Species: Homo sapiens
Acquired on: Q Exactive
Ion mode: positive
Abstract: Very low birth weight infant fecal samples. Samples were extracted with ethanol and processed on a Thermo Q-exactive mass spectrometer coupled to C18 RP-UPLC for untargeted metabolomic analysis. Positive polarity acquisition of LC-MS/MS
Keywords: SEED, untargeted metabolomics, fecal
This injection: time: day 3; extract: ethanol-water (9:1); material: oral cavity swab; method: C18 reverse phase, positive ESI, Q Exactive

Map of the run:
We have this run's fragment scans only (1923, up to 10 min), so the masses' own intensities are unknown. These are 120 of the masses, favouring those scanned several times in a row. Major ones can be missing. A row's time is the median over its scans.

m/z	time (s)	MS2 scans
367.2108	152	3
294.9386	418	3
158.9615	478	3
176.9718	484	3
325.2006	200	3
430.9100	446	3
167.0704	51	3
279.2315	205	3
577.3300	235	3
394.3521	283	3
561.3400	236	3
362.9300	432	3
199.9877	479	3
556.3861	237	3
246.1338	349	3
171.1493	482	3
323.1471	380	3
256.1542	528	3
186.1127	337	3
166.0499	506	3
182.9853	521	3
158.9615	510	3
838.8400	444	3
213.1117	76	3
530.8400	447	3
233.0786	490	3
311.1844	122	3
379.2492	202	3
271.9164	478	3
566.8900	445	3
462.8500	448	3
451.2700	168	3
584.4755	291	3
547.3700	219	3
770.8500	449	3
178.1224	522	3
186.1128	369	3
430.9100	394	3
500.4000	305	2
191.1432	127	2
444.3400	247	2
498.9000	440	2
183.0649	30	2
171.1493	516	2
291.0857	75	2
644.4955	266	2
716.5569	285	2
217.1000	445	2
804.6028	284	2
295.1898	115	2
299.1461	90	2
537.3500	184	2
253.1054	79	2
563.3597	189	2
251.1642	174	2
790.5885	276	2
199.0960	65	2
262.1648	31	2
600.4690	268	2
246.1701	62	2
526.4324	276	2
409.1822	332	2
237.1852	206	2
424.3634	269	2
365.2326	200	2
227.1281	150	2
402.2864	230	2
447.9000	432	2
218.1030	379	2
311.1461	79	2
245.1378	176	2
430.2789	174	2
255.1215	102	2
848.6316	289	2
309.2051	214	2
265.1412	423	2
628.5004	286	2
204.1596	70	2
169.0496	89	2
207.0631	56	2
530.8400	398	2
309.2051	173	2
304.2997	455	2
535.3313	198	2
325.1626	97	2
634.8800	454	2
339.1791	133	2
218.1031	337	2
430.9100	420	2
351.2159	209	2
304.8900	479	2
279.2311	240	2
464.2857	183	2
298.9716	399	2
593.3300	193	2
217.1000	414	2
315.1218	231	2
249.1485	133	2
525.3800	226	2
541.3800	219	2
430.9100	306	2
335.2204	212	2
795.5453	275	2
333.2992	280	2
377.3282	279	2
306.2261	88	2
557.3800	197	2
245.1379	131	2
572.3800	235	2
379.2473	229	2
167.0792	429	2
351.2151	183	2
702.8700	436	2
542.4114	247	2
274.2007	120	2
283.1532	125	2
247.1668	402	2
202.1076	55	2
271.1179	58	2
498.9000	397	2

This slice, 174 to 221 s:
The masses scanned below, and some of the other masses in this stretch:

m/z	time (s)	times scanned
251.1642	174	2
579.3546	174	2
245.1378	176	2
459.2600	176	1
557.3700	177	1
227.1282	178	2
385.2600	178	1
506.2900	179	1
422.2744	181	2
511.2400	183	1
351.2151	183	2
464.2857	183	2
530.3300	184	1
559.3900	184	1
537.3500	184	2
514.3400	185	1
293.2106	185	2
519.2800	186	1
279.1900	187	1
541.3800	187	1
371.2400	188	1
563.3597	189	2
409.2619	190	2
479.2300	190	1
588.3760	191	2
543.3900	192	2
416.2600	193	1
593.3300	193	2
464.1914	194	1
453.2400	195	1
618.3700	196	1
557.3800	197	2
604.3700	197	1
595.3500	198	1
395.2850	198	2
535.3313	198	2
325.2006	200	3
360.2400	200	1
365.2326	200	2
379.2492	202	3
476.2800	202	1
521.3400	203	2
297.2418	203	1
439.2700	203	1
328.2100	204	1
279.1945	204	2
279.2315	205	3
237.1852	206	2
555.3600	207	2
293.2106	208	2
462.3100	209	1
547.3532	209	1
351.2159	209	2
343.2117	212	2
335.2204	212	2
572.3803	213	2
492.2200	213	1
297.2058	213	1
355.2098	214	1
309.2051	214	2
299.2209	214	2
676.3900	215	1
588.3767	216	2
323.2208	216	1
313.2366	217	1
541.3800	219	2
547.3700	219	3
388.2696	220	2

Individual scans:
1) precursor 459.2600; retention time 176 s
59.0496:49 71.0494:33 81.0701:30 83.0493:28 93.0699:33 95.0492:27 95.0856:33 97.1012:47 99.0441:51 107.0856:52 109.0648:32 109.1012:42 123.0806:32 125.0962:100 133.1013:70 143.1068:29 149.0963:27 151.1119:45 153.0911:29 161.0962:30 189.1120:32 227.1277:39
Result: Tentative composition C23H39O9+. This scan alone may not settle the call. Estimated probability 0.81.
Assigned peaks: m/z 59.0496 C3H7O+ | m/z 71.0494 C4H7O+ | m/z 81.0701 C6H9+ | m/z 83.0493 C5H7O+ | m/z 93.0699 C7H9+ | m/z 95.0492 C6H7O+ | m/z 95.0856 C7H11+ | m/z 97.1012 C7H13+ | m/z 99.0441 C5H7O2+ | m/z 107.0856 C8H11+ | m/z 109.0648 C7H9O+ | m/z 109.1012 C8H13+ | m/z 133.1013 C10H13+ | m/z 143.1068 C8H15O2+ | m/z 151.1119 C10H15O+ | m/z 153.0911 C9H13O2+ | m/z 161.0962 C11H13O+ | m/z 189.1120 C9H17O4+ | m/z 227.1277 C12H19O4+

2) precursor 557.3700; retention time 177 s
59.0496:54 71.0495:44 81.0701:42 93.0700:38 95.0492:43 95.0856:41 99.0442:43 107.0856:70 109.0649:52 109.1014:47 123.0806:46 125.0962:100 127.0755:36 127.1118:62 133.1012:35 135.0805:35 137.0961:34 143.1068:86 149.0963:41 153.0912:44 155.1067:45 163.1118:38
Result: Tentative composition C30H53O9+. Estimated probability 0.74.
Assigned peaks: m/z 59.0496 C3H7O+ | m/z 71.0495 C4H7O+ | m/z 81.0701 C6H9+ | m/z 93.0700 C7H9+ | m/z 95.0492 C6H7O+ | m/z 95.0856 C7H11+ | m/z 99.0442 C5H7O2+ | m/z 107.0856 C8H11+ | m/z 109.0649 C7H9O+ | m/z 109.1014 C8H13+ | m/z 127.0755 C7H11O2+ | m/z 127.1118 C8H15O+ | m/z 133.1012 C10H13+ | m/z 137.0961 C9H13O+ | m/z 143.1068 C8H15O2+ | m/z 153.0912 C9H13O2+ | m/z 155.1067 C9H15O2+ | m/z 163.1118 C11H15O+

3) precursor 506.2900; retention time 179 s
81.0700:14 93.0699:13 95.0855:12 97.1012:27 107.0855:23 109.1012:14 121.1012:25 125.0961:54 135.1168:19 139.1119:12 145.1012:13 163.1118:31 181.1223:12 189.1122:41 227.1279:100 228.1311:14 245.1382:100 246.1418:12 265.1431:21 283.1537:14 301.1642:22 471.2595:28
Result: Small ions: 163.1118 C11H15O+, 145.1012 C11H13+, 139.1119 C9H15O+, 135.1168 C10H15+, 109.1012 C8H13+, 107.0855 C8H11+, 97.1012 C7H13+, 95.0855 C7H11+, 93.0699 C7H9+, 81.0700 C6H9+. Formula: undetermined. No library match.

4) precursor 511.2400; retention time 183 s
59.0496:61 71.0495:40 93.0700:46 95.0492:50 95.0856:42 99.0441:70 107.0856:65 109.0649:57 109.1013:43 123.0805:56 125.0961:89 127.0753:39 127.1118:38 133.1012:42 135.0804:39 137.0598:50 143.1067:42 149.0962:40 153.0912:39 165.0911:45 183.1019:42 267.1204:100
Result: Small ions: 143.1067 C8H15O2+, 133.1012 C10H13+, 127.1118 C8H15O+, 127.0753 C7H11O2+, 109.1013 C8H13+, 109.0649 C7H9O+, 107.0856 C8H11+, 99.0441 C5H7O2+, 95.0856 C7H11+, 95.0492 C6H7O+, 93.0700 C7H9+, 71.0495 C4H7O+, 59.0496 C3H7O+. Formula: undetermined. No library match.

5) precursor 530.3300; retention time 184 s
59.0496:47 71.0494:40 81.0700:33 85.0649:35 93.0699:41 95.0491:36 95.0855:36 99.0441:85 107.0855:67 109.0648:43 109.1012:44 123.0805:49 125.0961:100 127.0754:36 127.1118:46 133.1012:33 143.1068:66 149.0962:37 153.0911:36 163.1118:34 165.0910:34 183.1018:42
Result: Small ions: 163.1118 C11H15O+, 143.1068 C8H15O2+, 133.1012 C10H13+, 127.1118 C8H15O+, 127.0754 C7H11O2+, 109.1012 C8H13+, 109.0648 C7H9O+, 107.0855 C8H11+, 99.0441 C5H7O2+, 95.0855 C7H11+, 95.0491 C6H7O+, 93.0699 C7H9+, 85.0649 C5H9O+, 81.0700 C6H9+, 71.0494 C4H7O+, 59.0496 C3H7O+. Formula candidates: C31H48NO4S+, score 0.46; C27H48NO9+, score 0.10. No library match.

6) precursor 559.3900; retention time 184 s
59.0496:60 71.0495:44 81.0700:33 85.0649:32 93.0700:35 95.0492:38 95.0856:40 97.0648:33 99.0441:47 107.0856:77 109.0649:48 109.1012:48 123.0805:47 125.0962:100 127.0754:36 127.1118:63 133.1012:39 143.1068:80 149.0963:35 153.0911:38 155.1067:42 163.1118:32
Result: Small ions: 163.1118 C11H15O+, 155.1067 C9H15O2+, 143.1068 C8H15O2+, 133.1012 C10H13+, 127.1118 C8H15O+, 127.0754 C7H11O2+, 109.1012 C8H13+, 109.0649 C7H9O+, 107.0856 C8H11+, 99.0441 C5H7O2+, 97.0648 C6H9O+, 95.0856 C7H11+, 95.0492 C6H7O+, 93.0700 C7H9+, 85.0649 C5H9O+, 81.0700 C6H9+, 71.0495 C4H7O+, 59.0496 C3H7O+. Formula candidates: C36H51N2O3+, score 0.48. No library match.

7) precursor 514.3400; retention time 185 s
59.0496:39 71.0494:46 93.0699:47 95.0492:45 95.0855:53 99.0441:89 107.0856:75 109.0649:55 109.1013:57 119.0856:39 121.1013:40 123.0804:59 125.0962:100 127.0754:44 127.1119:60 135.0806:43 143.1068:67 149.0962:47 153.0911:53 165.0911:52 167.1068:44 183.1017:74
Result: Ion C27H48NO8+, likely [M+NH4]+ of C27H44O8; structure open. Estimated probability 0.80.
Assigned peaks: m/z 59.0496 C3H7O+ | m/z 71.0494 C4H7O+ | m/z 93.0699 C7H9+ | m/z 95.0492 C6H7O+ | m/z 95.0855 C7H11+ | m/z 99.0441 C5H7O2+ | m/z 107.0856 C8H11+ | m/z 109.0649 C7H9O+ | m/z 109.1013 C8H13+ | m/z 119.0856 C9H11+ | m/z 127.0754 C7H11O2+ | m/z 127.1119 C8H15O+ | m/z 143.1068 C8H15O2+ | m/z 153.0911 C9H13O2+ | m/z 165.0911 C10H13O2+ | m/z 167.1068 C10H15O2+ | m/z 183.1017 C10H15O3+

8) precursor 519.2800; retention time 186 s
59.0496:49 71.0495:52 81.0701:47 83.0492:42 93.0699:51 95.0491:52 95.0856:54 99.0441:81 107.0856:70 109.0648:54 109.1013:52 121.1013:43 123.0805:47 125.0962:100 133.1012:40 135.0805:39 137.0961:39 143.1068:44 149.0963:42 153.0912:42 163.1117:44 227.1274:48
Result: Formula candidates: C25H43O11+, score 0.86. If C25H43O11+: peaks explained: 227.1274 C12H19O4+, 163.1117 C11H15O+, 153.0912 C9H13O2+, 143.1068 C8H15O2+, 137.0961 C9H13O+, 133.1012 C10H13+, 109.1013 C8H13+, 109.0648 C7H9O+, 107.0856 C8H11+, 99.0441 C5H7O2+, 95.0856 C7H11+, 95.0491 C6H7O+, 93.0699 C7H9+, 83.0492 C5H7O+, 81.0701 C6H9+, 71.0495 C4H7O+, 59.0496 C3H7O+. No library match. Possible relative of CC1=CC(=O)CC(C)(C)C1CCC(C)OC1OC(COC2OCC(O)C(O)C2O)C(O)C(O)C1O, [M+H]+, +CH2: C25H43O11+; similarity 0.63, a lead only.

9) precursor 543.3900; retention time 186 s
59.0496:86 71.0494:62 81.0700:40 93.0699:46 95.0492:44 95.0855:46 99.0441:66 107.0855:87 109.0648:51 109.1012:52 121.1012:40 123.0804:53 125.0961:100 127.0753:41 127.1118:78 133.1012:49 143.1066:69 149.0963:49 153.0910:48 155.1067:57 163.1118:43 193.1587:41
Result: Tentative composition C30H55O8+. Estimated probability 0.51.
Assigned peaks: m/z 59.0496 C3H7O+ | m/z 71.0494 C4H7O+ | m/z 81.0700 C6H9+ | m/z 93.0699 C7H9+ | m/z 95.0492 C6H7O+ | m/z 95.0855 C7H11+ | m/z 99.0441 C5H7O2+ | m/z 107.0855 C8H11+ | m/z 109.0648 C7H9O+ | m/z 109.1012 C8H13+ | m/z 127.0753 C7H11O2+ | m/z 127.1118 C8H15O+ | m/z 133.1012 C10H13+ | m/z 143.1066 C8H15O2+ | m/z 153.0910 C9H13O2+ | m/z 155.1067 C9H15O2+ | m/z 163.1118 C11H15O+ | m/z 193.1587 C13H21O+
Possible structures for C30H54O8 [M+H]+ (probability): 0.07 CC(C)(O)C1CCC(C)(C2CCC(C)(C(O)CCC(O)C3(C)CCC(C4(C)CCC(C(C)(C)O)O4)O3)O2)O1 | 0.07 CC(C)(O)C1CCC(C)(C(O)CCC(C)(O)C2CCC3OC(C4(C)CCC(C(C)(C)O)O4)CCC3(C)O2)O1 (in silico) | 0.86 other

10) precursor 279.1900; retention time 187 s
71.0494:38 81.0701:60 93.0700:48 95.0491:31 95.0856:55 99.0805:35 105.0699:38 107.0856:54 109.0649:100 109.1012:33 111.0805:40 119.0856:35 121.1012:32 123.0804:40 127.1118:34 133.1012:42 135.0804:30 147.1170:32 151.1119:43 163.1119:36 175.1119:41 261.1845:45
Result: Small ions: 147.1170 C11H15+, 133.1012 C10H13+, 127.1118 C8H15O+, 119.0856 C9H11+, 109.1012 C8H13+, 107.0856 C8H11+, 105.0699 C8H9+, 99.0805 C6H11O+, 95.0856 C7H11+, 93.0700 C7H9+, 81.0701 C6H9+, 71.0494 C4H7O+. Formula: undetermined. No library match.

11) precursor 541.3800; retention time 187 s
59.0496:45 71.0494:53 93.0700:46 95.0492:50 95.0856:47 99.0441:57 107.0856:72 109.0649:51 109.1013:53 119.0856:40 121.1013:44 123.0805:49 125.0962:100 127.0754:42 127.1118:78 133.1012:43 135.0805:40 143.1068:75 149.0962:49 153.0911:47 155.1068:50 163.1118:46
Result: Small ions: 163.1118 C11H15O+, 155.1068 C9H15O2+, 143.1068 C8H15O2+, 133.1012 C10H13+, 127.1118 C8H15O+, 127.0754 C7H11O2+, 119.0856 C9H11+, 109.1013 C8H13+, 109.0649 C7H9O+, 107.0856 C8H11+, 99.0441 C5H7O2+, 95.0856 C7H11+, 95.0492 C6H7O+, 93.0700 C7H9+, 71.0494 C4H7O+, 59.0496 C3H7O+. Formula candidates: C34H54O3P+, score 0.09. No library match.

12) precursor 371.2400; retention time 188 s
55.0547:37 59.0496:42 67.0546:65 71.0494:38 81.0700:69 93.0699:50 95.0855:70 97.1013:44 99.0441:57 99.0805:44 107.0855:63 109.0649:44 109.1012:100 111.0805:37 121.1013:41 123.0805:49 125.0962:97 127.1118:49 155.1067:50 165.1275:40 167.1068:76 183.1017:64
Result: Tentative composition C18H36NaO6+. Another ion of the same compound would help confirm this. Estimated probability 0.62.
Assigned peaks: m/z 55.0547 C4H7+ | m/z 59.0496 C3H7O+ | m/z 67.0546 C5H7+ | m/z 71.0494 C4H7O+ | m/z 81.0700 C6H9+ | m/z 93.0699 C7H9+ | m/z 95.0855 C7H11+ | m/z 97.1013 C7H13+ | m/z 99.0441 C5H7O2+ | m/z 99.0805 C6H11O+ | m/z 107.0855 C8H11+ | m/z 109.0649 C7H9O+ | m/z 109.1012 C8H13+ | m/z 111.0805 C7H11O+ | m/z 127.1118 C8H15O+ | m/z 155.1067 C9H15O2+ | m/z 165.1275 C11H17O+ | m/z 167.1068 C10H15O2+ | m/z 183.1017 C10H15O3+

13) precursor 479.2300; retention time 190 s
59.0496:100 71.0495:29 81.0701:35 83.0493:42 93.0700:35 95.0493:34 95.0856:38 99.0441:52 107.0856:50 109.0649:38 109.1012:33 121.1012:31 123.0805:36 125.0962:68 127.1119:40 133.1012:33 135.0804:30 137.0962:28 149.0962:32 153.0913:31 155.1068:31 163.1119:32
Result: Small ions: 163.1119 C11H15O+, 155.1068 C9H15O2+, 137.0962 C9H13O+, 133.1012 C10H13+, 127.1119 C8H15O+, 109.1012 C8H13+, 109.0649 C7H9O+, 107.0856 C8H11+, 99.0441 C5H7O2+, 95.0856 C7H11+, 95.0493 C6H7O+, 93.0700 C7H9+, 83.0493 C5H7O+, 81.0701 C6H9+, 71.0495 C4H7O+, 59.0496 C3H7O+. Formula: undetermined. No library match.

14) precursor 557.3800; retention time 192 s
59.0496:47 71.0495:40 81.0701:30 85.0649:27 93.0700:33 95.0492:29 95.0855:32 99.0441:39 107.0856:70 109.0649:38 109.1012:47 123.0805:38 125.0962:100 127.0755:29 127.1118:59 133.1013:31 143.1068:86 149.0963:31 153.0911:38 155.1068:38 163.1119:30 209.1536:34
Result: Small ions: 163.1119 C11H15O+, 155.1068 C9H15O2+, 143.1068 C8H15O2+, 133.1013 C10H13+, 127.1118 C8H15O+, 127.0755 C7H11O2+, 109.1012 C8H13+, 109.0649 C7H9O+, 107.0856 C8H11+, 99.0441 C5H7O2+, 95.0855 C7H11+, 95.0492 C6H7O+, 93.0700 C7H9+, 85.0649 C5H9O+, 81.0701 C6H9+, 71.0495 C4H7O+, 59.0496 C3H7O+. Formula: undetermined. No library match.

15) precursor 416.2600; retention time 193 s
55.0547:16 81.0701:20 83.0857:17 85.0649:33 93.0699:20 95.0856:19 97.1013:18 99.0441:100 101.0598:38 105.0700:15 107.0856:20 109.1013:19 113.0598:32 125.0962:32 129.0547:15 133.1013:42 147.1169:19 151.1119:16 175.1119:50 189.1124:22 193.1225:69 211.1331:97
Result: Small ions: 151.1119 C10H15O+, 147.1169 C11H15+, 133.1013 C10H13+, 129.0547 C6H9O3+, 113.0598 C6H9O2+, 109.1013 C8H13+, 107.0856 C8H11+, 105.0700 C8H9+, 101.0598 C5H9O2+, 99.0441 C5H7O2+, 97.1013 C7H13+, 95.0856 C7H11+, 93.0699 C7H9+, 85.0649 C5H9O+, 83.0857 C6H11+, 81.0701 C6H9+, 55.0547 C4H7+. Formula: undetermined. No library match.

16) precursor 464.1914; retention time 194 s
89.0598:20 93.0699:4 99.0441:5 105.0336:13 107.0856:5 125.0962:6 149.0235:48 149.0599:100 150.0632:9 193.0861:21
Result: Ion C23H30NO9+, likely [M+NH4]+ of C23H26O9; structure open. Estimated probability 0.76.
Assigned peaks: m/z 89.0598 C4H9O2+ | m/z 93.0699 C7H9+ | m/z 99.0441 C5H7O2+ | m/z 105.0336 C7H5O+ | m/z 107.0856 C8H11+ | m/z 149.0235 C8H5O3+ | m/z 149.0599 C9H9O2+ | m/z 193.0861 C11H13O3+

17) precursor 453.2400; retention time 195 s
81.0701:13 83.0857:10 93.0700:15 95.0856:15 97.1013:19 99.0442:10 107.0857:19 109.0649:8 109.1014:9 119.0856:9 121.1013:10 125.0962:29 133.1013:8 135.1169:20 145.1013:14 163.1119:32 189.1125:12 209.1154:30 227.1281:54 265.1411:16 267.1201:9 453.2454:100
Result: Small ions: 163.1119 C11H15O+, 145.1013 C11H13+, 135.1169 C10H15+, 133.1013 C10H13+, 119.0856 C9H11+, 109.1014 C8H13+, 109.0649 C7H9O+, 107.0857 C8H11+, 99.0442 C5H7O2+, 97.1013 C7H13+, 95.0856 C7H11+, 93.0700 C7H9+, 83.0857 C6H11+, 81.0701 C6H9+. Formula: undetermined. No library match.

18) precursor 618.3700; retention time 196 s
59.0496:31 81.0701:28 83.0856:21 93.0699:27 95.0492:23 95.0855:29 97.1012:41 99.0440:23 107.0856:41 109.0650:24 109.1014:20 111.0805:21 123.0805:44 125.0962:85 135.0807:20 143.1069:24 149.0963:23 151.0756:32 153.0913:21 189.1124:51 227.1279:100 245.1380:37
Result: Formula candidates: C27H56NO14+, score 0.82. The first would be C27H52O14 as [M+NH4]+. If C27H56NO14+: assigned ions: 245.1380 C12H21O5+, 227.1279 C12H19O4+, 189.1124 C9H17O4+, 153.0913 C9H13O2+, 151.0756 C9H11O2+, 143.1069 C8H15O2+, 111.0805 C7H11O+, 109.1014 C8H13+, 109.0650 C7H9O+, 107.0856 C8H11+, 99.0440 C5H7O2+, 97.1012 C7H13+, 95.0855 C7H11+, 95.0492 C6H7O+, 93.0699 C7H9+, 83.0856 C6H11+, 81.0701 C6H9+, 59.0496 C3H7O+. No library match.

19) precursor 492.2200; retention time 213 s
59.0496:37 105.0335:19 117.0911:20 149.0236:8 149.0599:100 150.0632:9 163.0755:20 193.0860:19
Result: Ion C25H34NO9+, likely [M+NH4]+ of C25H30O9; structure open. Estimated probability 0.96. Likely class: Benzene and substituted derivatives.
Assigned peaks: m/z 59.0496 C3H7O+ | m/z 105.0335 C7H5O+ | m/z 117.0911 C6H13O2+ | m/z 149.0236 C8H5O3+ | m/z 149.0599 C9H9O2+ | m/z 163.0755 C10H11O2+ | m/z 193.0860 C11H13O3+

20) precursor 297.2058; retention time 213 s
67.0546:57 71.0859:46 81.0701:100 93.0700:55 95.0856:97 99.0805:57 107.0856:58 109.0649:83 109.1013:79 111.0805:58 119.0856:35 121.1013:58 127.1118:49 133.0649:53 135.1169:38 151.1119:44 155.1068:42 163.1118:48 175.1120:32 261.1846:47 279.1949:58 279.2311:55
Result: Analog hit: FA 18:3;O | [M+H]+ | delta +1.9793 | +O -CH2. That gives C17H28O4 ([M+H]+). The scaffold is a hypothesis.
Assigned peaks: m/z 67.0546 C5H7+ | m/z 71.0859 C5H11+ | m/z 81.0701 C6H9+ | m/z 93.0700 C7H9+ | m/z 95.0856 C7H11+ | m/z 99.0805 C6H11O+ loss of C11H18O3 | m/z 107.0856 C8H11+ loss of C9H18O4 | m/z 109.0649 C7H9O+ loss of C10H20O3 | m/z 109.1013 C8H13+ loss of C9H16O4 | m/z 111.0805 C7H11O+ loss of C10H18O3 | m/z 119.0856 C9H11+ loss of C8H18O4 | m/z 133.0649 C9H9O+ | m/z 135.1169 C10H15+ loss of C7H14O4 | m/z 151.1119 C10H15O+ loss of C7H14O3 | m/z 155.1068 C9H15O2+ loss of C8H14O2 | m/z 163.1118 C11H15O+ loss of C6H14O3 | m/z 279.1949 C17H27O3+ loss of H2O

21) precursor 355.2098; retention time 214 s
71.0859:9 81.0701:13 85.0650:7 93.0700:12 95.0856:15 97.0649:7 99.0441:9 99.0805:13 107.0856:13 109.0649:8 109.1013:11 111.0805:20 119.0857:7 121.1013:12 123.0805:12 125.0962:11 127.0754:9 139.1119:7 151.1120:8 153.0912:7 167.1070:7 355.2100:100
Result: Tentative composition C19H31O6+. Another ion of the same compound would help confirm this. Estimated probability 0.78.
Assigned peaks: m/z 71.0859 C5H11+ | m/z 81.0701 C6H9+ | m/z 85.0650 C5H9O+ | m/z 93.0700 C7H9+ | m/z 95.0856 C7H11+ | m/z 97.0649 C6H9O+ | m/z 99.0441 C5H7O2+ | m/z 99.0805 C6H11O+ | m/z 107.0856 C8H11+ | m/z 109.0649 C7H9O+ | m/z 109.1013 C8H13+ | m/z 111.0805 C7H11O+ | m/z 119.0857 C9H11+ | m/z 127.0754 C7H11O2+ | m/z 139.1119 C9H15O+ | m/z 151.1120 C10H15O+ | m/z 153.0912 C9H13O2+ | m/z 167.1070 C10H15O2+ loss of C9H16O4 | m/z 355.2100 C19H31O6+ precursor

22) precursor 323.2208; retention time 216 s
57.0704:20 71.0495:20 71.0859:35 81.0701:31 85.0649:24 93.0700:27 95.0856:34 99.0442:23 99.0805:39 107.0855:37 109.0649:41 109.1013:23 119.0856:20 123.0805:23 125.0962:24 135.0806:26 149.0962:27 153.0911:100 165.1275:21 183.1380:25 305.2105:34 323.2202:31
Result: Ion formula C19H31O4+; adduct and structure open. Estimated probability 0.99.
Assigned peaks: m/z 57.0704 C4H9+ | m/z 71.0495 C4H7O+ | m/z 71.0859 C5H11+ | m/z 81.0701 C6H9+ | m/z 85.0649 C5H9O+ | m/z 93.0700 C7H9+ | m/z 95.0856 C7H11+ | m/z 99.0442 C5H7O2+ | m/z 99.0805 C6H11O+ | m/z 107.0855 C8H11+ | m/z 109.0649 C7H9O+ | m/z 109.1013 C8H13+ | m/z 119.0856 C9H11+ | m/z 153.0911 C9H13O2+ loss of C10H18O2 | m/z 165.1275 C11H17O+ loss of C8H14O3 | m/z 183.1380 C11H19O2+ loss of C8H12O2 | m/z 305.2105 C19H29O3+ loss of H2O | m/z 323.2202 C19H31O4+ precursor

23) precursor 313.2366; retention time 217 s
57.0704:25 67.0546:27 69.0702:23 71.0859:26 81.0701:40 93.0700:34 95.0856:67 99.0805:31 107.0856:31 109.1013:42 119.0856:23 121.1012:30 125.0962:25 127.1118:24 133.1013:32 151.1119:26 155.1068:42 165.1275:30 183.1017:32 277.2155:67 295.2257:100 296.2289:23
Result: Ion formula C18H33O4+; adduct and structure open. Estimated probability 1.00.
Assigned peaks: m/z 57.0704 C4H9+ | m/z 67.0546 C5H7+ | m/z 69.0702 C5H9+ | m/z 71.0859 C5H11+ | m/z 81.0701 C6H9+ | m/z 93.0700 C7H9+ | m/z 95.0856 C7H11+ | m/z 99.0805 C6H11O+ | m/z 107.0856 C8H11+ | m/z 109.1013 C8H13+ | m/z 119.0856 C9H11+ | m/z 127.1118 C8H15O+ loss of C10H18O3 | m/z 133.1013 C10H13+ | m/z 151.1119 C10H15O+ loss of C8H18O3 | m/z 155.1068 C9H15O2+ loss of C9H18O2 | m/z 165.1275 C11H17O+ loss of C7H16O3 | m/z 183.1017 C10H15O3+ loss of C8H18O | m/z 277.2155 C18H29O2+ loss of 2 H2O | m/z 295.2257 C18H31O3+ loss of H2O

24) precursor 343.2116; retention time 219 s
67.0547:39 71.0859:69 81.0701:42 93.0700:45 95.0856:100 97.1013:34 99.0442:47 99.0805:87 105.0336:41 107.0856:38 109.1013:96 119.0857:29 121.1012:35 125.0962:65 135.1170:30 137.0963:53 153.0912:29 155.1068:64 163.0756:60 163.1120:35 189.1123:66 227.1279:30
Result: Ion C18H31O6+, likely [M+H]+ of C18H30O6; structure open. Estimated probability 0.86.
Assigned peaks: m/z 67.0547 C5H7+ | m/z 71.0859 C5H11+ | m/z 81.0701 C6H9+ | m/z 93.0700 C7H9+ | m/z 95.0856 C7H11+ | m/z 97.1013 C7H13+ | m/z 99.0442 C5H7O2+ | m/z 99.0805 C6H11O+ | m/z 105.0336 C7H5O+ | m/z 107.0856 C8H11+ | m/z 109.1013 C8H13+ | m/z 119.0857 C9H11+ | m/z 135.1170 C10H15+ | m/z 137.0963 C9H13O+ | m/z 153.0912 C9H13O2+ loss of C9H18O4 | m/z 155.1068 C9H15O2+ loss of C9H16O4 | m/z 163.0756 C10H11O2+ | m/z 163.1120 C11H15O+ loss of C7H16O5 | m/z 189.1123 C9H17O4+ loss of C9H14O2 | m/z 227.1279 C12H19O4+ loss of C6H12O2

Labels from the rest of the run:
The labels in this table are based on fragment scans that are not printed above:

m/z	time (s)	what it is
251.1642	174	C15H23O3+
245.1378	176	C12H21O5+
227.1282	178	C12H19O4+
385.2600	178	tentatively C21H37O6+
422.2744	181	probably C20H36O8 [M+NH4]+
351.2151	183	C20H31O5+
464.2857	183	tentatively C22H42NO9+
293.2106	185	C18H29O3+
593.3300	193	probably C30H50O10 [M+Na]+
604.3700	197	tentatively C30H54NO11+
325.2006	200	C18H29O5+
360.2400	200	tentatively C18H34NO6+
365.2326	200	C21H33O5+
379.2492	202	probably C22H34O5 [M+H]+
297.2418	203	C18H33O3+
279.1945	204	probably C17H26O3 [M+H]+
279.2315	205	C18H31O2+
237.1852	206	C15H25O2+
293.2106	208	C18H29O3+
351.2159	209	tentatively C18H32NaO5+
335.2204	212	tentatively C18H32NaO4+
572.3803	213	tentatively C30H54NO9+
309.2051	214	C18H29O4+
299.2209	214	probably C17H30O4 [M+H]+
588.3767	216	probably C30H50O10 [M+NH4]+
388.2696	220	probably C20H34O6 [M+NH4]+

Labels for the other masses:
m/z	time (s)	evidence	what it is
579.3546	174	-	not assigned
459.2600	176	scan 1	tentatively C23H39O9+
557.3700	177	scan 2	tentatively C30H53O9+
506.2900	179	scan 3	not assigned
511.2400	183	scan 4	not assigned
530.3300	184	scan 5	not assigned
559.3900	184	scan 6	not assigned
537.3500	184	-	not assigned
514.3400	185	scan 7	probably C27H44O8 [M+NH4]+
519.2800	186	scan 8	not assigned
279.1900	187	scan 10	not assigned
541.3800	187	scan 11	not assigned
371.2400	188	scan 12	tentatively C18H36NaO6+
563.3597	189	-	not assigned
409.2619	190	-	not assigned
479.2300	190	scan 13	not assigned
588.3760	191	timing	probably [M+NH4]+ of the molecule that gives 593.3300 (C30H50O10)
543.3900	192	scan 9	tentatively C30H55O8+
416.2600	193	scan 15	not assigned
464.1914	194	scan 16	probably C23H26O9 [M+NH4]+
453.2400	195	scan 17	not assigned
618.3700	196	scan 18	not assigned
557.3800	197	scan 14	not assigned
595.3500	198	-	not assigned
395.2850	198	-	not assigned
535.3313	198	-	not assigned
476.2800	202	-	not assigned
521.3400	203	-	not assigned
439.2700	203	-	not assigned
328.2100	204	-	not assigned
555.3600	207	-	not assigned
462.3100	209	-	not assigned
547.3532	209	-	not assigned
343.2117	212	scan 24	probably C18H30O6 [M+H]+
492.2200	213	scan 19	probably C25H30O9 [M+NH4]+
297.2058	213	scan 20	probably C17H28O4 [M+H]+
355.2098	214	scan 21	tentatively C19H31O6+
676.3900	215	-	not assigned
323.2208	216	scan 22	C19H31O4+
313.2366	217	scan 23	C18H33O4+
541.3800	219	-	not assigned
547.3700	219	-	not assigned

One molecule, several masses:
- At 193 s, 2 masses probably come from one molecule, C30H50O10: 593.3300 [M+Na]+ and 588.3760 [M+NH4]+.